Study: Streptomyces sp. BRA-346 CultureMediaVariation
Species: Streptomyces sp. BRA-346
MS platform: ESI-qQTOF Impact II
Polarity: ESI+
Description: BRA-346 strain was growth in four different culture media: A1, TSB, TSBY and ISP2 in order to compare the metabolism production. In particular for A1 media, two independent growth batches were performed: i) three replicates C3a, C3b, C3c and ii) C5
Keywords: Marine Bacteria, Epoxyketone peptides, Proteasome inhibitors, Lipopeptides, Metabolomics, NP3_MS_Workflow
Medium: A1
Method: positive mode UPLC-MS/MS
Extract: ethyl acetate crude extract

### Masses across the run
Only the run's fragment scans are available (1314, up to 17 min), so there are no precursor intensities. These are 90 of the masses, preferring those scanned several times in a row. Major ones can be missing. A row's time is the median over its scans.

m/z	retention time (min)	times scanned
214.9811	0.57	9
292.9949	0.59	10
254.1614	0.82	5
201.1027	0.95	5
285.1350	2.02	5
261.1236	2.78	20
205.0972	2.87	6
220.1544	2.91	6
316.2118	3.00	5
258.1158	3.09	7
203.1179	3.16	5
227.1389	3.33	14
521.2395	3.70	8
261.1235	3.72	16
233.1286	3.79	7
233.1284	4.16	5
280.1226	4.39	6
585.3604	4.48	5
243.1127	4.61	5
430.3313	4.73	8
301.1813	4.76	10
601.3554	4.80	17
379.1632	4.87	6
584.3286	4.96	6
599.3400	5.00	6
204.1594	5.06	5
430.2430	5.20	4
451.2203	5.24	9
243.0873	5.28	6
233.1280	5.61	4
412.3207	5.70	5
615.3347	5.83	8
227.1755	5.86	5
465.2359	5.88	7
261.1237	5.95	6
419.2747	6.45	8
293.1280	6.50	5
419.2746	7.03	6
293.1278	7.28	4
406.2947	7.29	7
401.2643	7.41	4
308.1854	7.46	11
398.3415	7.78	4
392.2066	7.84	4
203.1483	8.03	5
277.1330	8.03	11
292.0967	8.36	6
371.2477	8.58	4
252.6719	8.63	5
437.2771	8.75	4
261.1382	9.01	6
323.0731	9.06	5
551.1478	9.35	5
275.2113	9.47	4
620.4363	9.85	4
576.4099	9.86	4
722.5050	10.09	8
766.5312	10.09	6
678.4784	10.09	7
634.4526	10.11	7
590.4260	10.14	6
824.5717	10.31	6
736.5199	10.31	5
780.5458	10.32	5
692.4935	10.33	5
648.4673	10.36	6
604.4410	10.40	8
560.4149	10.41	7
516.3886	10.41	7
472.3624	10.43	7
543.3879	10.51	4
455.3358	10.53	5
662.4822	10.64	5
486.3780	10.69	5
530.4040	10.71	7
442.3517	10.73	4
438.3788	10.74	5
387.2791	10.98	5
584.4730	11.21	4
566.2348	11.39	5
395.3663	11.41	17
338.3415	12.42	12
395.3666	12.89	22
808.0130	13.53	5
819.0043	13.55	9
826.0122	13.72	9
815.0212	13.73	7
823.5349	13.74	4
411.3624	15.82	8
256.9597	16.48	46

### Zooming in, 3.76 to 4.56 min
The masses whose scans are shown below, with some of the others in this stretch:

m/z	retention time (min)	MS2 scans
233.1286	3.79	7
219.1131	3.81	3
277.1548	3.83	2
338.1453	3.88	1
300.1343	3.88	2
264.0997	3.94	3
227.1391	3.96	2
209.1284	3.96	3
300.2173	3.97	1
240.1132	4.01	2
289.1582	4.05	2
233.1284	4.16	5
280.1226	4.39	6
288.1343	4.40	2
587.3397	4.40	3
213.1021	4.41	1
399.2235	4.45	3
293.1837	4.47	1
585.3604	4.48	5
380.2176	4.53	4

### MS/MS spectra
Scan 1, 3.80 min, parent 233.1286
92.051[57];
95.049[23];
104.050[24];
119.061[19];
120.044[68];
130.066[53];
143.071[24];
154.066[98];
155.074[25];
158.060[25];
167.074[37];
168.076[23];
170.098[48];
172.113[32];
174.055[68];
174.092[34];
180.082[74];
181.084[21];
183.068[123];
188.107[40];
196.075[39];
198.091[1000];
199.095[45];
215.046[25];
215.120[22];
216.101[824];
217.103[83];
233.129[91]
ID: C13H17N2O2+; most likely C13H16N2O2 as [M+H]+. No structure assigned. Confidence 0.75.
Annotated peaks:
120.044: C7H6NO+
130.066: C9H8N+
154.066: C11H8N+
174.055: C10H8NO2+
180.082: C13H10N+
183.068: C12H9NO+•
188.107: C12H14NO+
198.091: C13H12NO+
216.101: C13H14NO2+
233.129: C13H17N2O2+ precursor

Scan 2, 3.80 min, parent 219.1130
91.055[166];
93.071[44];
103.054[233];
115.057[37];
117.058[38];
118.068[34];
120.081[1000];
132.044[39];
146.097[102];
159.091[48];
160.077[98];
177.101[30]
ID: C12H15N2O2+; most likely C12H14N2O2 as [M+H]+. No structure assigned. Confidence 0.96. Class: Carboxylic acids and derivatives.
Structure candidates for C12H14N2O2 [M+H]+, most likely first:
Cyclo(L-Phe-Ala), CC1NC(=O)C(Cc2ccccc2)NC1=O (45%)
none of these (55%)
Annotated peaks:
103.054: C8H7+
120.081: C8H10N+
146.097: C10H12N+
159.091: C10H11N2+

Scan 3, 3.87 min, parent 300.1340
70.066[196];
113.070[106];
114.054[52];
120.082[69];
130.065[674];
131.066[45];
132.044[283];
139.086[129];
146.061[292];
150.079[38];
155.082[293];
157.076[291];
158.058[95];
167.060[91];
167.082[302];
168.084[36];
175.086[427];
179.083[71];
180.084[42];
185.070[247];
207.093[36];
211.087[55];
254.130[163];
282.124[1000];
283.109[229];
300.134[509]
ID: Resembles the [M+H]+ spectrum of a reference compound (CC(C)CC1NC(=O)C2CC3(O)c4ccccc4NC3N2C1=O, m/z 316.1656); the precursor differs by -CH4. Ion C16H18N3O3+, neutral C16H17N3O3. Treat the relationship as a lead only.
Annotated peaks:
70.066: C4H8N+
120.082: C8H10N+
130.065: C9H8N+
132.044: C8H6NO+
139.086: C7H11N2O+
155.082: C7H11N2O2+
157.076: C10H9N2+
167.082: C8H11N2O2+
175.086: C10H11N2O+
179.083: C9H11N2O2+
185.070: C11H9N2O+
254.130: C15H16N3O+
282.124: C16H16N3O2+
300.134: C16H18N3O3+ precursor

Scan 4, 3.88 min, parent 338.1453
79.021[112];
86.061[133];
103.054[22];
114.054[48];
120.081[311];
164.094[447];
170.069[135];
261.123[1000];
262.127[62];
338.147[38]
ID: Small ions: 120.081 C8H10N+, 86.061 C4H8NO+. Often a marker: 120.081 (phenylalanine immonium); isomers are possible.

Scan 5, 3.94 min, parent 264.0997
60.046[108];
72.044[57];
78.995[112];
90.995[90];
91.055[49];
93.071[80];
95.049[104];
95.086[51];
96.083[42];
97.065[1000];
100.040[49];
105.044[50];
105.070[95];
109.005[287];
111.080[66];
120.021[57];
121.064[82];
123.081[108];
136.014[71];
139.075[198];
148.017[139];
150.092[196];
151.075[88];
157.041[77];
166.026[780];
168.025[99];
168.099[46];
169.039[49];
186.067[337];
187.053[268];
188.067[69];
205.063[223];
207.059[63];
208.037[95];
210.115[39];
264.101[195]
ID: Mass differences fit C2H8NO4P to 123.081. Small ions: 150.092 C9H12NO+, 123.081 C8H11O+, 105.070 C8H9+, 95.086 C7H11+, 93.071 C7H9+, 72.044 C3H6NO+.

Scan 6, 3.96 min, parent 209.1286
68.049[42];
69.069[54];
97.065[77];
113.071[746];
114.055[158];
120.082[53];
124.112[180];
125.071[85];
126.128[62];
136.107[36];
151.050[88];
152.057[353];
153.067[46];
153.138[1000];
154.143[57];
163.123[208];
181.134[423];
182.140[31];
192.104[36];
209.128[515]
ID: Composition C11H17N2O2+; not identified further. Confidence 0.94.
Annotated peaks:
68.049: C4H6N+
69.069: C5H9+
97.065: C6H9O+
113.071: C5H9N2O+
114.055: C5H8NO2+
120.082: C8H10N+
124.112: C8H14N+
125.071: C6H9N2O+
126.128: C8H16N+
151.050: C7H7N2O2+
152.057: C7H8N2O2+•
153.067: C7H9N2O2+
153.138: C9H17N2+
163.123: C10H15N2+
181.134: C10H17N2O+
209.128: C11H17N2O2+ precursor

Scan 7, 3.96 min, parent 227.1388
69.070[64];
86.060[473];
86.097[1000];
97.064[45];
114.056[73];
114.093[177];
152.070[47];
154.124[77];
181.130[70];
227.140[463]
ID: C11H19N2O3+; most likely C11H18N2O3 as [M+H]+. No structure assigned. Confidence 0.82. Class: Carboxylic acids and derivatives.
Structure candidates for C11H18N2O3 [M+H]+, most likely first:
cyclo(L-Leu-L-4-Hyp), CC(C)CC1NC(=O)C2CC(O)CN2C1=O (15%)
CC(C)CC1NC(=O)C2C(O)CCN2C1=O (11%)
CCC(C)C1NC(=O)C2CC(O)CN2C1=O (6%)
CCC(C)C1NC(=O)C2C(O)CCN2C1=O (4%)
CC(C)CC1N=C(O)C2CCC(O)N2C1=O (3%)
none of these (61%)
Annotated peaks:
69.070: C5H9+
86.060: C4H8NO+
86.097: C5H12N+
97.064: C6H9O+
152.070: C8H10NO2+
227.140: C11H19N2O3+ precursor

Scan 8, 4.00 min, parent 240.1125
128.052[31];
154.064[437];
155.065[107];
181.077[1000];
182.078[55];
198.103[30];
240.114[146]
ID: C14H14N3O+; most likely C14H13N3O as [M+H]+. No structure assigned. Confidence 0.99.
Structure candidates for C14H13N3O [M+H]+, most likely first:
CC(=O)NCc1nccc2c1[nH]c1ccccc12 (in silico) (17%)
N-[3-(5-cyano-1H-indol-3-yl)prop-2-enyl]acetamide, CC(=O)NCC=Cc1c[nH]c2ccc(C#N)cc12 (4%)
none of these (79%)
Annotated peaks:
154.064: C11H8N+
181.077: C12H9N2+
240.114: C14H14N3O+ precursor

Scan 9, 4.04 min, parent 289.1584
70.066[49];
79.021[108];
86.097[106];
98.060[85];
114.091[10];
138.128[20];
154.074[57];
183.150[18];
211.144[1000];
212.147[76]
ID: Candidate ion formulas, none certain: C13H25N2O3S+ 0.78. The first would be C13H24N2O3S as [M+H]+. Assuming C13H25N2O3S+: fragment formulas: 211.144 C11H19N2O2+, 98.060 C5H8NO+, 86.097 C5H12N+, 79.021 C2H7OS+, 70.066 C4H8N+.

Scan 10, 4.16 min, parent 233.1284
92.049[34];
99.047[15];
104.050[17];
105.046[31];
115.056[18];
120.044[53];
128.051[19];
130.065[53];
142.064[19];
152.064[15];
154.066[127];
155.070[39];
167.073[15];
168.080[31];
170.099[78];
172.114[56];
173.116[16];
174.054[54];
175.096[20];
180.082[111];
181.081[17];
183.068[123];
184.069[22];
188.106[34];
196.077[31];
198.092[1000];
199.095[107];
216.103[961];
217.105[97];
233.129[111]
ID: C13H17N2O2+; most likely C13H16N2O2 as [M+H]+. No structure assigned. Confidence 0.76.
Annotated peaks:
120.044: C7H6NO+
130.065: C9H8N+
154.066: C11H8N+
180.082: C13H10N+
183.068: C12H9NO+•
198.092: C13H12NO+
216.103: C13H14NO2+
233.129: C13H17N2O2+ precursor

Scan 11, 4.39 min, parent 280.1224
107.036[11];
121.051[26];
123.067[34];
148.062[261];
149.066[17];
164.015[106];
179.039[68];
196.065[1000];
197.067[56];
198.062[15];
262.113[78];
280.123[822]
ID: C12H18N5OS+; most likely C12H17N5OS as [M+H]+. No structure assigned. Confidence 0.99. Class: Imidazopyrimidines.
Annotated peaks:
148.062: C6H6N5+
164.015: C6H4N4S+•
179.039: C7H7N4S+
196.065: C7H10N5S+
262.113: C12H16N5S+
280.123: C12H18N5OS+ precursor

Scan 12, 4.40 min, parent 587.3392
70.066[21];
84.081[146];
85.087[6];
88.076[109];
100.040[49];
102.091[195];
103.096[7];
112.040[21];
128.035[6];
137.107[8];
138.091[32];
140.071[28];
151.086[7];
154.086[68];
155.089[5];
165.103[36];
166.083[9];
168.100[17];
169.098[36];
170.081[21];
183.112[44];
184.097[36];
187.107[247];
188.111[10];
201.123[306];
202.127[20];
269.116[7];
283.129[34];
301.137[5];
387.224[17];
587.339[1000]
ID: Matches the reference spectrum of desmethylenylnocardamine. Formula C26H46N6O9, ion [M+H]+, structure C1CCN(O)C(=O)CCC(=O)NCCCCCN(O)C(=O)CCC(=O)NCCCCCN(O)C(=O)CCC(=O)NC1.
Annotated peaks:
70.066: C4H8N+
84.081: C5H10N+
88.076: C4H10NO+
100.040: C4H6NO2+
102.091: C5H12NO+
112.040: C5H6NO2+
137.107: C8H13N2+
138.091: C8H12NO+
140.071: C7H10NO2+
151.086: C8H11N2O+
154.086: C8H12NO2+
165.103: C9H13N2O+
166.083: C4H12N3O4+
169.098: C8H13N2O2+
170.081: C8H12NO3+
183.112: C9H15N2O2+
184.097: C9H14NO3+
187.107: C8H15N2O3+
201.123: C9H17N2O3+
269.116: C17H17O3+
387.224: C17H31N4O6+
587.339: C26H47N6O9+ precursor

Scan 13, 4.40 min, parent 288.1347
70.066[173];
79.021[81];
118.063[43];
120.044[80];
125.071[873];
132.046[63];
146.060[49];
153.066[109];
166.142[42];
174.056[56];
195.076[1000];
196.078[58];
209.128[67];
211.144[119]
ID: Composition C15H18N3O3+; not identified further. Confidence 1.00.
Annotated peaks:
70.066: C4H8N+
120.044: C7H6NO+
125.071: C6H9N2O+
146.060: C9H8NO+
153.066: C7H9N2O2+
195.076: C9H11N2O3+

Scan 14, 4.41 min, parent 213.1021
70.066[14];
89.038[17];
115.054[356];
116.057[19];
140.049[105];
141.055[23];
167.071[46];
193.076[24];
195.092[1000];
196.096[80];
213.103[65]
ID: C13H13N2O+; most likely C13H12N2O as [M+H]+. No structure assigned. Confidence 0.96.
Structure candidates for C13H12N2O [M+H]+, most likely first:
Cordysinin C, CC(O)c1nccc2c1[nH]c1ccccc12 (49%)
2-(9H-beta-Carbolin-1-yl)ethanol, OCCc1nccc2c1[nH]c1ccccc12 (7%)
2-(1H-perimidin-2-yl)ethanol, OCCC1=Nc2cccc3cccc(c23)N1 (6%)
1-(1H-perimidin-2-yl)ethanol, CC(O)C1=Nc2cccc3cccc(c23)N1 (5%)
none of these (33%)
Annotated peaks:
115.054: C9H7+
140.049: C10H6N+
195.092: C13H11N2+
213.103: C13H13N2O+ precursor

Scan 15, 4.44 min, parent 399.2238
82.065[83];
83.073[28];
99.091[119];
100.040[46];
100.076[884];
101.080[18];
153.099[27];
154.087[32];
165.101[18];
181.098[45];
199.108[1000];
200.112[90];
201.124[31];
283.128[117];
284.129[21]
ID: Small ions: 99.091 C5H11N2+, 82.065 C5H8N+. Candidate ion formulas, none certain: C18H31N4O6+ 0.16. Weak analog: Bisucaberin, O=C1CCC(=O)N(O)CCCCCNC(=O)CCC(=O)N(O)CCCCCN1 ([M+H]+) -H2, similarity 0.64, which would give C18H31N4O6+.

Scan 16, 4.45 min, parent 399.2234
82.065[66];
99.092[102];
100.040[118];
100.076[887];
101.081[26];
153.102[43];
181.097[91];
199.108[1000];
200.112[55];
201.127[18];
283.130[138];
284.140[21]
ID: Small ions: 100.040 C4H6NO2+, 99.092 C5H11N2+, 82.065 C5H8N+. Candidate ion formulas, none certain: C18H31N4O6+ 0.19.

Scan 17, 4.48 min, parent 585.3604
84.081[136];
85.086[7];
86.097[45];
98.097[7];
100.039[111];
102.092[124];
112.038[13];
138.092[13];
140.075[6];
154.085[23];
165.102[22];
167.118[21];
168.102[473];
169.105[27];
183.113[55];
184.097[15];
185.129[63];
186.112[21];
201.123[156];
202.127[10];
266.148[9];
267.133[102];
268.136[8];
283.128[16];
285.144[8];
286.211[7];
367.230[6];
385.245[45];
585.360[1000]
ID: C27H49N6O8+; most likely C27H48N6O8 as [M+H]+. No structure assigned. Confidence 1.00. Class: Macrolactams.
Annotated peaks:
84.081: C5H10N+
86.097: C5H12N+
100.039: C4H6NO2+
102.092: C5H12NO+
165.102: C9H13N2O+
167.118: C9H15N2O+
168.102: C9H14NO2+
183.113: C9H15N2O2+
185.129: C9H17N2O2+
186.112: C9H16NO3+
201.123: C9H17N2O3+
385.245: C18H33N4O5+
585.360: C27H49N6O8+ precursor

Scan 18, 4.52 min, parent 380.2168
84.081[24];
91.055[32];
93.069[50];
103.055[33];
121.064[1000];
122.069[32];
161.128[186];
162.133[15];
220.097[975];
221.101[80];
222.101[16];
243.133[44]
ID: C19H30N3O5+; most likely C19H29N3O5 as [M+H]+. No structure assigned. Confidence 0.97. Class: Phenols.
Annotated peaks:
93.069: C7H9+
121.064: C8H9O+
161.128: C7H17N2O2+
220.097: C12H14NO3+
243.133: C11H19N2O4+

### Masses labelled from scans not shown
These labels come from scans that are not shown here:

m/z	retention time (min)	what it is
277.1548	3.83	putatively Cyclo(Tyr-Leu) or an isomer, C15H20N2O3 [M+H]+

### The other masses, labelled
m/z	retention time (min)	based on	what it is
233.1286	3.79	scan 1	probably C13H16N2O2 [M+H]+
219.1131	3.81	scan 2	probably C12H14N2O2 [M+H]+
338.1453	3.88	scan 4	unlabelled
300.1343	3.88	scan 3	probably C16H17N3O3 [M+H]+
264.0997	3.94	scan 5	unlabelled
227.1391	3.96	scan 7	probably C11H18N2O3 [M+H]+
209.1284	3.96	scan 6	C11H17N2O2+
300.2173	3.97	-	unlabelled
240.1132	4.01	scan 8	probably C14H13N3O [M+H]+
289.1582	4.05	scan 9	unlabelled
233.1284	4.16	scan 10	probably C13H16N2O2 [M+H]+
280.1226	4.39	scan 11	probably C12H17N5OS [M+H]+
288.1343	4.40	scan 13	C15H18N3O3+
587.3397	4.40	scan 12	putatively desmethylenylnocardamine, C26H46N6O9 [M+H]+
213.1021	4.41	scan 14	probably C13H12N2O [M+H]+
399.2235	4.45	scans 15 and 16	unlabelled
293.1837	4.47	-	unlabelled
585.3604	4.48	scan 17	probably C27H48N6O8 [M+H]+
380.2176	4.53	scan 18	probably C19H29N3O5 [M+H]+